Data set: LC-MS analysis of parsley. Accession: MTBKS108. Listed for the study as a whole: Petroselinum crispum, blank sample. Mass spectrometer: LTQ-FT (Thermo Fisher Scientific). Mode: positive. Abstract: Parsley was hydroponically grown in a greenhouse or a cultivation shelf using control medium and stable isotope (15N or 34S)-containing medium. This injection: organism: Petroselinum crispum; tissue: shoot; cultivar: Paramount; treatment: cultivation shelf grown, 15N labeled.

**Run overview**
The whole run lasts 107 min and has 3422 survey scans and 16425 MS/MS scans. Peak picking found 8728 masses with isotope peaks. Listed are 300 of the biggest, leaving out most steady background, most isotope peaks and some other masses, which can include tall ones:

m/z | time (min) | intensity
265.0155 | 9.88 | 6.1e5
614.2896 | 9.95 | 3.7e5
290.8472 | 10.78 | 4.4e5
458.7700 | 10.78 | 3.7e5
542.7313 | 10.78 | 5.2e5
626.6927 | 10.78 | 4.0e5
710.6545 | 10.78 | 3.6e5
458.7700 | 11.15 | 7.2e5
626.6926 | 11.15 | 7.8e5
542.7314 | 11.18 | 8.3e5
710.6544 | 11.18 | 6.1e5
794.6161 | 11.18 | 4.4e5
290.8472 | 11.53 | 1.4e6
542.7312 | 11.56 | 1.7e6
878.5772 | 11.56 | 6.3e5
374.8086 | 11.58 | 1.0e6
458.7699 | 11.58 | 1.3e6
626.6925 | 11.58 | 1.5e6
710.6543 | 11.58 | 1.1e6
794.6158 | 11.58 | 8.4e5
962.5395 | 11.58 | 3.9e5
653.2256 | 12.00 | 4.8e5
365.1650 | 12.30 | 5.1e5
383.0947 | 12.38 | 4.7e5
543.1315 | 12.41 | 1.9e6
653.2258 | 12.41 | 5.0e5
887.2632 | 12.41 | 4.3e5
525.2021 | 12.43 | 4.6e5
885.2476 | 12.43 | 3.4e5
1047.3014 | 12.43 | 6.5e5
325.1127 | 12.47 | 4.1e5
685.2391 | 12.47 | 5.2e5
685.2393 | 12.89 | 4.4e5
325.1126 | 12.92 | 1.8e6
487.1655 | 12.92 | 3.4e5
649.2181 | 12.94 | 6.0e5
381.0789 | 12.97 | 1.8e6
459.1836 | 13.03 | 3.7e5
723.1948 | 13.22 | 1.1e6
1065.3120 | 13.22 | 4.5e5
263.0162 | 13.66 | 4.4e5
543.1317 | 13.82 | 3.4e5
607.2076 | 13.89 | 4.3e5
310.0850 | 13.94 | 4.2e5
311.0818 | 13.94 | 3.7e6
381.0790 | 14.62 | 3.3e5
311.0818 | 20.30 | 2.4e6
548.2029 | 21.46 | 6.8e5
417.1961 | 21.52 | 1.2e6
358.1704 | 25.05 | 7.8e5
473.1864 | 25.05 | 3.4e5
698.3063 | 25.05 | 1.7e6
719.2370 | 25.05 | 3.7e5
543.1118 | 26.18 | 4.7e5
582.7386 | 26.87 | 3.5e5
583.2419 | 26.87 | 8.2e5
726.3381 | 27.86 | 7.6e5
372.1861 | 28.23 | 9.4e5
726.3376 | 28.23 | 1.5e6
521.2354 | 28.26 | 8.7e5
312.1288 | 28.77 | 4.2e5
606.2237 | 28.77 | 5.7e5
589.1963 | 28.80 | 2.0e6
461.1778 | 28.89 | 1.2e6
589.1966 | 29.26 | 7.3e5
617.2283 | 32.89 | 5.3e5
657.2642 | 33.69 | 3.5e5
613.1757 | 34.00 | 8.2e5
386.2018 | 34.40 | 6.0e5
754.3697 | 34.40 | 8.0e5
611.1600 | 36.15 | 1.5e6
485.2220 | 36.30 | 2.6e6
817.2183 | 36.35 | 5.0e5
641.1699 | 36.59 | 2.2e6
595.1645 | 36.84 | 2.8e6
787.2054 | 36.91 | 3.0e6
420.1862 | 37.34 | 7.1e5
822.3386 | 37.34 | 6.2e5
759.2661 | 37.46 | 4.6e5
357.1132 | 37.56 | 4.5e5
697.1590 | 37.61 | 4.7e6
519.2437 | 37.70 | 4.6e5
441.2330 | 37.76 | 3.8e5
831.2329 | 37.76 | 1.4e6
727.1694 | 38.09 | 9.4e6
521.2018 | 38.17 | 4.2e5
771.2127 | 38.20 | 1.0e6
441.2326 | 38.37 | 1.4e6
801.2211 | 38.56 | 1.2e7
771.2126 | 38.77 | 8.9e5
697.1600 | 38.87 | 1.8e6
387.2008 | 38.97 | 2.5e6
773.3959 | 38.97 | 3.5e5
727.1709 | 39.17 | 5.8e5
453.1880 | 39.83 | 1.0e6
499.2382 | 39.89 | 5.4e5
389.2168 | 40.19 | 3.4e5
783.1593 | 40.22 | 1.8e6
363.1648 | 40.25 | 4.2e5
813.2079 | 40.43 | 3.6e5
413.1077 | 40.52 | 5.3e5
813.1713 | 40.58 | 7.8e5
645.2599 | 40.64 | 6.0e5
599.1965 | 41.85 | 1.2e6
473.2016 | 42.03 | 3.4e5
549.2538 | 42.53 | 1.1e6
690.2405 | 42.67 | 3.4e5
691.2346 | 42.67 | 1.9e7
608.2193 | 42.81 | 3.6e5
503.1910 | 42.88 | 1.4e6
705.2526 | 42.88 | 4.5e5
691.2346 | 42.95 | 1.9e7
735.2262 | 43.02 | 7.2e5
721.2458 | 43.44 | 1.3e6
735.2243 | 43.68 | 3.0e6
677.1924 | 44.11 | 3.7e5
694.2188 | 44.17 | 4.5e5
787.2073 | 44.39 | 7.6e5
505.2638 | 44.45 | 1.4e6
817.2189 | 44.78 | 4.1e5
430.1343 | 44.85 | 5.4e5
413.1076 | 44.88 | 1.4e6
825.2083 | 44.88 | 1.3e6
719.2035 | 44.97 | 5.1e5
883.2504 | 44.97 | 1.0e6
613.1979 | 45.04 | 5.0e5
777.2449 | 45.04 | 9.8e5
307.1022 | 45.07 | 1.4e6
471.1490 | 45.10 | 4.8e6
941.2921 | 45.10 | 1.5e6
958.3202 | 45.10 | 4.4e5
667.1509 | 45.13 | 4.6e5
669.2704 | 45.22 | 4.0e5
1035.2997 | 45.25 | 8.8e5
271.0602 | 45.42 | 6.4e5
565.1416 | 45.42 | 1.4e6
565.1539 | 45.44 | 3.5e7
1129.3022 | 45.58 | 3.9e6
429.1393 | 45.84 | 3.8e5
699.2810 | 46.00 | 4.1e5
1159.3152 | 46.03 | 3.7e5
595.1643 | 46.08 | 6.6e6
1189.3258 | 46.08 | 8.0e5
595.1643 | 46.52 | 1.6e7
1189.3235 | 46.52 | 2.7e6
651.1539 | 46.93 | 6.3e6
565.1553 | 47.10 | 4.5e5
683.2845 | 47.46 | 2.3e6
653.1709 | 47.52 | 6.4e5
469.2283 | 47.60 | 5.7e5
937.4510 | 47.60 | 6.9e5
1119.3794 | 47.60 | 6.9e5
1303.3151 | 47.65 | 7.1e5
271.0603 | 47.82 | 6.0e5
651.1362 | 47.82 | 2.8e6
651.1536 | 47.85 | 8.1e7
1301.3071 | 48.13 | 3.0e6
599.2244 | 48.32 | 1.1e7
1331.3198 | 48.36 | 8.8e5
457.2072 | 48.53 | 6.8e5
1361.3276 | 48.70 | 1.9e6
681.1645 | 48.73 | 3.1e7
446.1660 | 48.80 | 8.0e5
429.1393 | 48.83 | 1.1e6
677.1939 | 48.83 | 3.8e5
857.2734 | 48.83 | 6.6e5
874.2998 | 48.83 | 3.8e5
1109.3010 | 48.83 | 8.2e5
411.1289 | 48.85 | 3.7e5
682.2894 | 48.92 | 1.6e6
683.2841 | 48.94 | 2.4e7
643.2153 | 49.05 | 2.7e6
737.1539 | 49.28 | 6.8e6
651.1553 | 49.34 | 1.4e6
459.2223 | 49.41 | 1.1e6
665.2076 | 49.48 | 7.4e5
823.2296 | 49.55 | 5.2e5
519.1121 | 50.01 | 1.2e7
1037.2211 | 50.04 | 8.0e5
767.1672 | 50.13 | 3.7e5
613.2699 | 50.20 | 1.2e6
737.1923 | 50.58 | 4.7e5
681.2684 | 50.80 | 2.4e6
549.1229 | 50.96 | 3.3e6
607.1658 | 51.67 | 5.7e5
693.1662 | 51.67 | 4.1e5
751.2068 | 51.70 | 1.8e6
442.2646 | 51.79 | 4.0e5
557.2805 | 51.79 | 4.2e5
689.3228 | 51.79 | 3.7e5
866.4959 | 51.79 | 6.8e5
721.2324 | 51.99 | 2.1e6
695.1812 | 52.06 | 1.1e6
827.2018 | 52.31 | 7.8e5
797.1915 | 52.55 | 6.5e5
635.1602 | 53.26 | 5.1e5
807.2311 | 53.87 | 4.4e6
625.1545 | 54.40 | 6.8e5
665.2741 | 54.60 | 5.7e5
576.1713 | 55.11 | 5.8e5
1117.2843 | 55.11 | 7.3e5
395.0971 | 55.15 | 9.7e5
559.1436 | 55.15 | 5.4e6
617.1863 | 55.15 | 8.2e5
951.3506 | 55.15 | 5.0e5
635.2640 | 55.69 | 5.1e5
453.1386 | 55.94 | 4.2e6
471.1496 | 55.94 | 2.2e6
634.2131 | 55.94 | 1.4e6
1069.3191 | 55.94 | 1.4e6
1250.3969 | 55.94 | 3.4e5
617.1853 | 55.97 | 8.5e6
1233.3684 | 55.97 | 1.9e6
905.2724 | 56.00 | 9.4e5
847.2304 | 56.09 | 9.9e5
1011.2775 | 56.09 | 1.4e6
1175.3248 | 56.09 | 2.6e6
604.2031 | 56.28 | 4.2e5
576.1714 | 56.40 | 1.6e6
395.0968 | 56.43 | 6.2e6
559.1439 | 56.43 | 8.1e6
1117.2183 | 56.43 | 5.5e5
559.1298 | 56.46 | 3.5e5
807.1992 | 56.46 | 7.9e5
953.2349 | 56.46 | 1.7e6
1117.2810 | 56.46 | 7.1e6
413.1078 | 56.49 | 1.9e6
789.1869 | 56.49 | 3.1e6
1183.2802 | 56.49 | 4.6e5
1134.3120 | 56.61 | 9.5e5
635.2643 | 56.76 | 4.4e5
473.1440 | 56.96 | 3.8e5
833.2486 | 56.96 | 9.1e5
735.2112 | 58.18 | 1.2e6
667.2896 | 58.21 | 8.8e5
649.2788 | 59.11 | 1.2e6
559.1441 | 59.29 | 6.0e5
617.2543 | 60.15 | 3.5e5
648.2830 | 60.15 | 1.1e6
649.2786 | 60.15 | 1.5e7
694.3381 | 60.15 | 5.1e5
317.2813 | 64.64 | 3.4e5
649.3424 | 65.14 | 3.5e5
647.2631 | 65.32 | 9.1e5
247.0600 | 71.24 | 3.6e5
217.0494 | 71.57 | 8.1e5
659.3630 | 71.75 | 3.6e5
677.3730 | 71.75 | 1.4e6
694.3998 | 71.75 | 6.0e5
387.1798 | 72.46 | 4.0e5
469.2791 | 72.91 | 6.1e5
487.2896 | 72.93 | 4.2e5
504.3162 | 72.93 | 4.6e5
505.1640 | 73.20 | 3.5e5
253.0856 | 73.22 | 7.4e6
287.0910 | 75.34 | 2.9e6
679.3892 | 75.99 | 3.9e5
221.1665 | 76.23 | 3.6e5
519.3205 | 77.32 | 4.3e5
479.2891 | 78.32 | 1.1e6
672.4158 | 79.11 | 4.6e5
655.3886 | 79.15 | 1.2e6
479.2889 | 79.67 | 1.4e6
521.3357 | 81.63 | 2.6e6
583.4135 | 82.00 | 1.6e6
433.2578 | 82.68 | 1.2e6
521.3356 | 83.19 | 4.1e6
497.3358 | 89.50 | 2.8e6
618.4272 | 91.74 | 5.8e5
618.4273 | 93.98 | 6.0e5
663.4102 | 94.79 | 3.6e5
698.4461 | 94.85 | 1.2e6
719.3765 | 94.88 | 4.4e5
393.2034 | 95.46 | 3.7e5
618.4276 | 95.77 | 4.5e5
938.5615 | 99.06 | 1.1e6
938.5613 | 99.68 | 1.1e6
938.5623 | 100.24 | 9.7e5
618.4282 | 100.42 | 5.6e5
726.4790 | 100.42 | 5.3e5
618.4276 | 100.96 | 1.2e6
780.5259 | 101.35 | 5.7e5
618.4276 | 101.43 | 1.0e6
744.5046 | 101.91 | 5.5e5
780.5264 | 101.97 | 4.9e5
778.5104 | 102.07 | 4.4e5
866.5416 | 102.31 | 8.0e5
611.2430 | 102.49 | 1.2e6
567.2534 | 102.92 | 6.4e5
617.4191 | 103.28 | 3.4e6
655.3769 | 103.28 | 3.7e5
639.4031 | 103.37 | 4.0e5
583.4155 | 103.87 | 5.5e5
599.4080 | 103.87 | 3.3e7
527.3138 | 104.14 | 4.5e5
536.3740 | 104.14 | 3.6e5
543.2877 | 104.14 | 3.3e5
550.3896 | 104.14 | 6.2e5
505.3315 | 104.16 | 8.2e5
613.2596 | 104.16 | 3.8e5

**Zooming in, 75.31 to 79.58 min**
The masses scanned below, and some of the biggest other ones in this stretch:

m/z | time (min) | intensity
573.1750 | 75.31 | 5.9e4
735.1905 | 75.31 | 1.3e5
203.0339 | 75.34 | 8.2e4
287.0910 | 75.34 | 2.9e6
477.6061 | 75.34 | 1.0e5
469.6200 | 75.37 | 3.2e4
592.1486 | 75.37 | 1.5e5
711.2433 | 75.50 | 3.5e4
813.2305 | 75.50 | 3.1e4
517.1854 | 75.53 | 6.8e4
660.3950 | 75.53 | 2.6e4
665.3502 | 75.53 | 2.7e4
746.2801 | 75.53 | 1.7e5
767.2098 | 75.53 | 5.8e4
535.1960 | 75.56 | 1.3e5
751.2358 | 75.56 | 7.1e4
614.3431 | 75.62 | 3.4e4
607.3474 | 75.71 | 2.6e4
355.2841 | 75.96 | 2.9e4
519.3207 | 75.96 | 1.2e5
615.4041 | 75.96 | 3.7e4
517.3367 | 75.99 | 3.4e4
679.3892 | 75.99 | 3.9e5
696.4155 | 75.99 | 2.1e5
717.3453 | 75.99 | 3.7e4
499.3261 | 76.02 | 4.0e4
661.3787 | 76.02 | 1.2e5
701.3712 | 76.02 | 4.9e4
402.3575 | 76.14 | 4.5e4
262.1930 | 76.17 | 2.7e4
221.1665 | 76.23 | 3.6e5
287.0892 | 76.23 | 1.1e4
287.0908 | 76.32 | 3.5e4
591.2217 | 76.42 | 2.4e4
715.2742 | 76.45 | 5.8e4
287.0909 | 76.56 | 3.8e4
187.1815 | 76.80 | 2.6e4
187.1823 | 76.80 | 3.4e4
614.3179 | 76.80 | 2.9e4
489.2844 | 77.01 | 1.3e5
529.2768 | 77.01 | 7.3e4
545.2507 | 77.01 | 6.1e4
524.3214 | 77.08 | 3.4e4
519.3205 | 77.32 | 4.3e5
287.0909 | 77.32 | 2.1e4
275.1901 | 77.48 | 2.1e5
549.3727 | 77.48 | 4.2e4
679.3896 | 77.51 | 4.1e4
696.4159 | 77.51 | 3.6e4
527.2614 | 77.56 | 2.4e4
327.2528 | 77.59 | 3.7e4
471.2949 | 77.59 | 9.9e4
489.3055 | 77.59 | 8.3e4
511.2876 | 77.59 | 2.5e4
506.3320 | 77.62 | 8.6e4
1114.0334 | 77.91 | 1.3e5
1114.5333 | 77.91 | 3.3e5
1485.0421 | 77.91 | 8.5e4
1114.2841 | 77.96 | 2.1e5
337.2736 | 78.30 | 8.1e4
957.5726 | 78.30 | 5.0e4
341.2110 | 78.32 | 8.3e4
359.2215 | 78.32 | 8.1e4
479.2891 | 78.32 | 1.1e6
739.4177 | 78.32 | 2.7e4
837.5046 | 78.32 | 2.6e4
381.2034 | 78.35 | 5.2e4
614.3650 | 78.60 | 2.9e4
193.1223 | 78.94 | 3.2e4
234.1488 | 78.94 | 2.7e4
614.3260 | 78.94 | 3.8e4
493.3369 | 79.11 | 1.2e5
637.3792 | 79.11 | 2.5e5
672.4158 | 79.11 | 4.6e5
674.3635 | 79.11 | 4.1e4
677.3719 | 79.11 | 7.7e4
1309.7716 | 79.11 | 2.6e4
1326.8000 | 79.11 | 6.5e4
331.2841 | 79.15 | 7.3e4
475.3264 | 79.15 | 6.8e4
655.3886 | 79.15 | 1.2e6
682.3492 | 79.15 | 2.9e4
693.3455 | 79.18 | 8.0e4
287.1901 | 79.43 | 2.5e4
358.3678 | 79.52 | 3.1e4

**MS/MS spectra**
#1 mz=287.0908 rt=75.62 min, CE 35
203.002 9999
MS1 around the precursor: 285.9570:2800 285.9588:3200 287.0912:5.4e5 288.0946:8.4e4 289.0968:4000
Best ion formula, uncertain: C16H15O5+. A better scan would help confirm this. Much of the strong signal is not assigned to this ion.

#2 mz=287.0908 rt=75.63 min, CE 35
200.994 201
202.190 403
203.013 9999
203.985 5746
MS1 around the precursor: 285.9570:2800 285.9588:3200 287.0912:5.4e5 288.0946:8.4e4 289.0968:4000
Best ion formula, uncertain: C16H15O5+. A better scan would help confirm this. Estimated probability 0.88.
Possible structures for C16H14O5 [M+H]+ (probability):
- Oxypeucedanin, CC1(C)OC1COc1c2ccoc2cc2oc(=O)ccc12: 0.21
- Pabulenol, C=C(C)C(O)COc1c2ccoc2cc2oc(=O)ccc12: 0.03
- other: 0.76

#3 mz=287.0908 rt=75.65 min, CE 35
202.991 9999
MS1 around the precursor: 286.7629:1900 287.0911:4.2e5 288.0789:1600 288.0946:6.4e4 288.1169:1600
Best ion formula, uncertain: C16H15O5+. A better scan would help confirm this. Much of the strong signal is not assigned to this ion.

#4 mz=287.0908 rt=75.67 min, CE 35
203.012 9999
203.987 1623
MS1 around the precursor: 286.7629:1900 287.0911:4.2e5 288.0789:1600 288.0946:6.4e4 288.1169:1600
Best ion formula, uncertain: C16H15O5+. A better scan would help confirm this. Estimated probability 0.88.
Possible structures for C16H14O5 [M+H]+ (probability):
- Oxypeucedanin, CC1(C)OC1COc1c2ccoc2cc2oc(=O)ccc12: 0.21
- Pabulenol, C=C(C)C(O)COc1c2ccoc2cc2oc(=O)ccc12: 0.03
- other: 0.76

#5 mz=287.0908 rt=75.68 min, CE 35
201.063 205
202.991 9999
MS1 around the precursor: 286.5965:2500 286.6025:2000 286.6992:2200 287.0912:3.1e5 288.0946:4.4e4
Best ion formula, uncertain: C16H15O5+. A better scan would help confirm this. Much of the strong signal is not assigned to this ion.

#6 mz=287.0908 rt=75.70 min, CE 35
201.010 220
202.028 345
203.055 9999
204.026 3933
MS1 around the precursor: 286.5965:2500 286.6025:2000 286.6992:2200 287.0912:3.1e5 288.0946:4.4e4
Best ion formula, uncertain: C16H15O5+. A better scan would help confirm this. Much of the strong signal is not assigned to this ion.

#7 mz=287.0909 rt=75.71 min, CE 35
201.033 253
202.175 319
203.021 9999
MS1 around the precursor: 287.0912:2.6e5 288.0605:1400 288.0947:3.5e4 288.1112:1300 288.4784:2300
Best ion formula, uncertain: C16H15O5+. A better scan would help confirm this. Much of the strong signal is not assigned to this ion.

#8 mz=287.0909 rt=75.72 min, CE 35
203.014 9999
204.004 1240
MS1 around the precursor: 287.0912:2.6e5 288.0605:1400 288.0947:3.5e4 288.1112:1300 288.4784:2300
Best ion formula, uncertain: C16H15O5+. A better scan would help confirm this.

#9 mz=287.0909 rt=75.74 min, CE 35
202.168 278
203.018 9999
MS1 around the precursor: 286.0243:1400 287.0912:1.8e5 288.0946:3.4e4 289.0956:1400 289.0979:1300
Best ion formula, uncertain: C16H15O5+. A better scan would help confirm this. Much of the strong signal is not assigned to this ion.

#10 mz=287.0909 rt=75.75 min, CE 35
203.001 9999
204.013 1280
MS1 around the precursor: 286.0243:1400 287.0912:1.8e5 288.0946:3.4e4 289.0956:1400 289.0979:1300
Best ion formula, uncertain: C16H15O5+. A better scan would help confirm this. Much of the strong signal is not assigned to this ion.

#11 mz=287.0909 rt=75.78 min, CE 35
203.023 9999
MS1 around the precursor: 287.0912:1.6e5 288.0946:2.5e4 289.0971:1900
Best ion formula, uncertain: C16H15O5+. A better scan would help confirm this. Much of the strong signal is not assigned to this ion.

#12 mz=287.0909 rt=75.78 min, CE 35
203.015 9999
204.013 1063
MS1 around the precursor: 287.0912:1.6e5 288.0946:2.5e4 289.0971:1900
Best ion formula, uncertain: C16H15O5+. A better scan would help confirm this.

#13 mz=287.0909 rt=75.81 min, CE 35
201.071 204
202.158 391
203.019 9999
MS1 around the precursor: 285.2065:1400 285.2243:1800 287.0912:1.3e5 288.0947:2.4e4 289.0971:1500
Best ion formula, uncertain: C16H15O5+. A better scan would help confirm this. Much of the strong signal is not assigned to this ion.

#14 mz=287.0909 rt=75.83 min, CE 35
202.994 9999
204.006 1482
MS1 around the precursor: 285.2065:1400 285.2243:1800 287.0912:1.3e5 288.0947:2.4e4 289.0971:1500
Best ion formula, uncertain: C16H15O5+. A better scan would help confirm this. Much of the strong signal is not assigned to this ion.

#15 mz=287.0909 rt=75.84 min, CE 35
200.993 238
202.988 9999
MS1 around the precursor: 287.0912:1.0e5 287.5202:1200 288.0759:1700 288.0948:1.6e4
Best ion formula, uncertain: C16H15O5+. A better scan would help confirm this. Much of the strong signal is not assigned to this ion.

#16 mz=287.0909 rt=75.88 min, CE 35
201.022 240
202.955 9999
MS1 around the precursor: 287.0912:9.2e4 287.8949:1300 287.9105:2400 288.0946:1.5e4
Best ion formula, uncertain: C16H15O5+. A better scan would help confirm this. Much of the strong signal is not assigned to this ion.

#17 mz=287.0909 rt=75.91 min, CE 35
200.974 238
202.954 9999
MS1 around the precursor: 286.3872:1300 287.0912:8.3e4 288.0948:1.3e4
Best ion formula, uncertain: C16H15O5+. A better scan would help confirm this. Much of the strong signal is not assigned to this ion.

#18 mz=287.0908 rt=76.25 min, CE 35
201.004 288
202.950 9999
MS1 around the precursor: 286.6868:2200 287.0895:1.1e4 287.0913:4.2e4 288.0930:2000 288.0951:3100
Best ion formula, uncertain: C16H15O5+. A better scan would help confirm this. Much of the strong signal is not assigned to this ion.

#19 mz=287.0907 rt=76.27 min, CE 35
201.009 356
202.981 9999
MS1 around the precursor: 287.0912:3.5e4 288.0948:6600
Best ion formula, uncertain: C16H15O5+. A better scan would help confirm this. Much of the strong signal is not assigned to this ion.

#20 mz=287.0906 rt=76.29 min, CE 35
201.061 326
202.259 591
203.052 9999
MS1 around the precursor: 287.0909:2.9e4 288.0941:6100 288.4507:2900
Best ion formula, uncertain: C16H15O5+. A better scan would help confirm this. Much of the strong signal is not assigned to this ion.

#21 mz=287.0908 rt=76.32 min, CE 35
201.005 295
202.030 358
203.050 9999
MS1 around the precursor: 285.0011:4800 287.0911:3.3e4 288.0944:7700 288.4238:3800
Best ion formula, uncertain: C16H15O5+. A better scan would help confirm this. Estimated probability 0.70.
Possible structures for C16H14O5 [M+H]+ (probability):
- Oxypeucedanin, CC1(C)OC1COc1c2ccoc2cc2oc(=O)ccc12: 0.16
- other: 0.84

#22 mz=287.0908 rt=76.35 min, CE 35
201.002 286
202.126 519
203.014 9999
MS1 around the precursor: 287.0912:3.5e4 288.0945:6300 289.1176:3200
Best ion formula, uncertain: C16H15O5+. A better scan would help confirm this.

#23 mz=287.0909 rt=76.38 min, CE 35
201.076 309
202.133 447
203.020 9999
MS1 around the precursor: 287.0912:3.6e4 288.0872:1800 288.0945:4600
Best ion formula, uncertain: C16H15O5+. A better scan would help confirm this. Much of the strong signal is not assigned to this ion.

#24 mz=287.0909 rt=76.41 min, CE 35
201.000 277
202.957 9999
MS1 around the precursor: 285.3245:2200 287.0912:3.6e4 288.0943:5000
Best ion formula, uncertain: C16H15O5+. A better scan would help confirm this. Much of the strong signal is not assigned to this ion.

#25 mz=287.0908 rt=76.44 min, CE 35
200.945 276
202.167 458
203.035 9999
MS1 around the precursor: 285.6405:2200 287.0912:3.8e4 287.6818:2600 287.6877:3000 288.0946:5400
Best ion formula, uncertain: C16H15O5+. Estimated probability 0.71.
Possible structures for C16H14O5 [M+H]+ (probability):
- Oxypeucedanin, CC1(C)OC1COc1c2ccoc2cc2oc(=O)ccc12: 0.26
- other: 0.74
Fragment ions:
- 203.035 = C11H7O4+

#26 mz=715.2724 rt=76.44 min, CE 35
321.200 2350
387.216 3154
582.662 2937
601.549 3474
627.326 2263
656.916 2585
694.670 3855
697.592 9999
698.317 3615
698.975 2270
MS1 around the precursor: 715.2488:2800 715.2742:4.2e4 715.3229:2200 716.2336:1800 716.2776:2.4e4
Best ion formula, uncertain: C38H44NaO12+. Much of the strong signal is not assigned to this ion.

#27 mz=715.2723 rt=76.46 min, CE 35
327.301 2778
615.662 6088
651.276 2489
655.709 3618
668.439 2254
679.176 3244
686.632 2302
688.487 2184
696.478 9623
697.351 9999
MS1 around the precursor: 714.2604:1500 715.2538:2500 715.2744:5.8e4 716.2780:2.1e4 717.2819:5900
Best ion formula, uncertain: C38H44NaO12+. Much of the strong signal is not assigned to this ion.

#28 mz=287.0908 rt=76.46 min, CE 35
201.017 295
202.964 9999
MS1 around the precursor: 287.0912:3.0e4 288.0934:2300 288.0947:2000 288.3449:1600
Best ion formula, uncertain: C16H15O5+. A better scan would help confirm this. Much of the strong signal is not assigned to this ion.

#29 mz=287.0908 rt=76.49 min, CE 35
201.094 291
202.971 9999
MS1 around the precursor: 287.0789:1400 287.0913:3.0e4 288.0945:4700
Best ion formula, uncertain: C16H15O5+. A better scan would help confirm this. Much of the strong signal is not assigned to this ion.

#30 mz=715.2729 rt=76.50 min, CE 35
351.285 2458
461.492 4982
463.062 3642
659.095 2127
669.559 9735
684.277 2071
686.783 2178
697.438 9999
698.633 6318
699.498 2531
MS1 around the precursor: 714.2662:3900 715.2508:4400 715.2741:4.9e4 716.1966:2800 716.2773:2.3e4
Best ion formula, uncertain: C38H44NaO12+. Much of the strong signal is not assigned to this ion.

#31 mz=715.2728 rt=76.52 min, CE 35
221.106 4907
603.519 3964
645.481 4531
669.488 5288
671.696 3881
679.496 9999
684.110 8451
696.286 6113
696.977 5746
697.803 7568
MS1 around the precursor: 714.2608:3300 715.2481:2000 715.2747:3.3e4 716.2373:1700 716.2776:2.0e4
Best ion formula, uncertain: C38H44NaO12+. Much of the strong signal is not assigned to this ion.

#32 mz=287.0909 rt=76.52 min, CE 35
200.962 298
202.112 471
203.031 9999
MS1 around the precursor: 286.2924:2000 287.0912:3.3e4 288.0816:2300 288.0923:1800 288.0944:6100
Best ion formula, uncertain: C16H15O5+. A better scan would help confirm this. Much of the strong signal is not assigned to this ion.

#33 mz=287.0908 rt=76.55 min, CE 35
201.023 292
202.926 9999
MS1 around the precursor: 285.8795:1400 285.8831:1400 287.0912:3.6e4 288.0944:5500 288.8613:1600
Best ion formula, uncertain: C16H15O5+. A better scan would help confirm this. Much of the strong signal is not assigned to this ion.

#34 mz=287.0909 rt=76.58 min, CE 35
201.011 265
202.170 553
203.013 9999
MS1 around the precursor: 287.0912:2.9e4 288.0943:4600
Best ion formula, uncertain: C16H15O5+. A better scan would help confirm this. Estimated probability 0.70.
Possible structures for C16H14O5 [M+H]+ (probability):
- Oxypeucedanin, CC1(C)OC1COc1c2ccoc2cc2oc(=O)ccc12: 0.16
- other: 0.84

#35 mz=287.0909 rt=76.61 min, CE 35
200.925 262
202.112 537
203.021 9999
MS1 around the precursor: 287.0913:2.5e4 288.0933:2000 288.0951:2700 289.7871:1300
Best ion formula, uncertain: C16H15O5+. A better scan would help confirm this. Much of the strong signal is not assigned to this ion.

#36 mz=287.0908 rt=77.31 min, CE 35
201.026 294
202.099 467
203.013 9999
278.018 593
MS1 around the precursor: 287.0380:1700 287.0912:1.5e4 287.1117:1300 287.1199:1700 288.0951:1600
Formula candidates: C16H15O5+ 0.81. The first would be C16H14O5 as [M+H]+. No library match.

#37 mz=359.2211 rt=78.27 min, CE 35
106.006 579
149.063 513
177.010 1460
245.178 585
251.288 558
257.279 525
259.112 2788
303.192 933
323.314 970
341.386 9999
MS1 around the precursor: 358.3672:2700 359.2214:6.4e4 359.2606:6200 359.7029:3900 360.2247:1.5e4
Best ion formula, uncertain: C22H31O4+. A better scan would help confirm this. Much of the strong signal is not assigned to this ion.

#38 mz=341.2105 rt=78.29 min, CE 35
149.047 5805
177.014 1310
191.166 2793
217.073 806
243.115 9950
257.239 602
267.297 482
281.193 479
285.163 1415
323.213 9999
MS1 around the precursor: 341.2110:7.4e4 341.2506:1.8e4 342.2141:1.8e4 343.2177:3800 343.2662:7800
Best ion formula, uncertain: C22H29O3+. A better scan would help confirm this. Much of the strong signal is not assigned to this ion.

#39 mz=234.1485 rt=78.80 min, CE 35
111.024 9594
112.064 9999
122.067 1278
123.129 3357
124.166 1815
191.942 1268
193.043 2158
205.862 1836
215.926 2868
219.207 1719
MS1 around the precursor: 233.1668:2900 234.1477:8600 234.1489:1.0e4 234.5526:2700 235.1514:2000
Best ion formula, uncertain: C14H20NO2+. A better scan would help confirm this. Much of the strong signal is not assigned to this ion. The spectrum may be mixed.

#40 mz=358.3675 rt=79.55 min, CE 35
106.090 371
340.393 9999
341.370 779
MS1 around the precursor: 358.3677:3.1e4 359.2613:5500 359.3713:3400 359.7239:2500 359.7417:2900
Best ion formula, uncertain: C22H48NO2+. A better scan would help confirm this. Much of the strong signal is not assigned to this ion.

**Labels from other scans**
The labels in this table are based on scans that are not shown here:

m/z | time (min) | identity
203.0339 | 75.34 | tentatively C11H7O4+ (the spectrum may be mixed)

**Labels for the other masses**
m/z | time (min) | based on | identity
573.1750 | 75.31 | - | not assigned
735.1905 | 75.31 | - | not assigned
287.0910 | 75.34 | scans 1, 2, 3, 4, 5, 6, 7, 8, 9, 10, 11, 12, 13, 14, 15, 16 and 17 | tentatively C16H15O5+ (the spectrum may be mixed)
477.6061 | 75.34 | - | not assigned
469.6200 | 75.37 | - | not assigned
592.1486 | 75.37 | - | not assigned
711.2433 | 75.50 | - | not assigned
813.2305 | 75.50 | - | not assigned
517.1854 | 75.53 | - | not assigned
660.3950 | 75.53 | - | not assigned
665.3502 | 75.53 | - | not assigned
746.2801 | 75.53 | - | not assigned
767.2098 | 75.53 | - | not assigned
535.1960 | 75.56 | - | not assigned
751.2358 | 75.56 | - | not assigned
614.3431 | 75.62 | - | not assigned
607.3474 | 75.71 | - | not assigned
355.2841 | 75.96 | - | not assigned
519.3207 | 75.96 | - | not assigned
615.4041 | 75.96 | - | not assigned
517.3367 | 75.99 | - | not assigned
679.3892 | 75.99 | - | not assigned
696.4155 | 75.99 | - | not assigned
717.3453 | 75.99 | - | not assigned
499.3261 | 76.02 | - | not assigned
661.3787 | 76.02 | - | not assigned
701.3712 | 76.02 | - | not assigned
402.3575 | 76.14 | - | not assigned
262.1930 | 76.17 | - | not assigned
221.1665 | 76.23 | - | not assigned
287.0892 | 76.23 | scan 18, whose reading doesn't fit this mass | not assigned
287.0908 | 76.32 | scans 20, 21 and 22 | tentatively C16H15O5+ (the spectrum may be mixed)
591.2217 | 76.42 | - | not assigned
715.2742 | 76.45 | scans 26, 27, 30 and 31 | tentatively C38H44NaO12+ (the spectrum may be mixed)
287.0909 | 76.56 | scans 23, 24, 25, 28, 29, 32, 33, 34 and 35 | tentatively C16H15O5+ (the spectrum may be mixed)
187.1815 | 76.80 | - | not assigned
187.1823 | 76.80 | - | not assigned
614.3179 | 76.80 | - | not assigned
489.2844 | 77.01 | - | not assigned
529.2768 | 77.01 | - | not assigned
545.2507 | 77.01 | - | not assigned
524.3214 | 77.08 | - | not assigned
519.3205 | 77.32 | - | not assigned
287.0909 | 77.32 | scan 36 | not assigned
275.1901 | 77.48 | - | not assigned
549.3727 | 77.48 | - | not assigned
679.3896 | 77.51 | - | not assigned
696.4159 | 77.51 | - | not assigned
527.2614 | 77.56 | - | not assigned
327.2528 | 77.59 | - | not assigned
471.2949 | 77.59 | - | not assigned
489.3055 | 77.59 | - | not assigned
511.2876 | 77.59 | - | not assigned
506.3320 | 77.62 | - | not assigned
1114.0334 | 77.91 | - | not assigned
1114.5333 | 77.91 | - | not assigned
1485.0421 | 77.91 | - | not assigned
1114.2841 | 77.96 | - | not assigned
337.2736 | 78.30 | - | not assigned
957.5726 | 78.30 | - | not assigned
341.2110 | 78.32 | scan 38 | tentatively C22H29O3+ (the spectrum may be mixed)
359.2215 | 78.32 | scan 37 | tentatively C22H31O4+ (the spectrum may be mixed), which with 381.2034 and 739.4177 fits [M+H]+ of C22H30O4
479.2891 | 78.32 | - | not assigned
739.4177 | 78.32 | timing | probably [2M+Na]+ of the molecule that gives 359.2215 (tentatively C22H30O4)
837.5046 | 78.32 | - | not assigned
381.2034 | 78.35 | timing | probably [M+Na]+ of the molecule that gives 359.2215 (tentatively C22H30O4)
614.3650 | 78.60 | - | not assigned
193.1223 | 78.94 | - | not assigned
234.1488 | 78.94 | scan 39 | tentatively C14H20NO2+ (the spectrum may be mixed)
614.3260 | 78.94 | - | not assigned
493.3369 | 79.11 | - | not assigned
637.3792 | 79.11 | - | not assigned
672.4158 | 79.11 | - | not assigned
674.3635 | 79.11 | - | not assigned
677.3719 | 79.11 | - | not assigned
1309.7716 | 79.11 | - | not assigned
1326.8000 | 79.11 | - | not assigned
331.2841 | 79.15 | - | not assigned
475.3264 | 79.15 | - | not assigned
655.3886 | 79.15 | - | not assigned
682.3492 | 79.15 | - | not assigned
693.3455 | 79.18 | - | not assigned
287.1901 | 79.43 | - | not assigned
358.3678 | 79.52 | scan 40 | tentatively C22H48NO2+ (the spectrum may be mixed)

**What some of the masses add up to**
- At 78.32 min, 3 masses probably come from one molecule, C22H30O4: 359.2215 [M+H]+, 381.2034 [M+Na]+ and 739.4177 [2M+Na]+.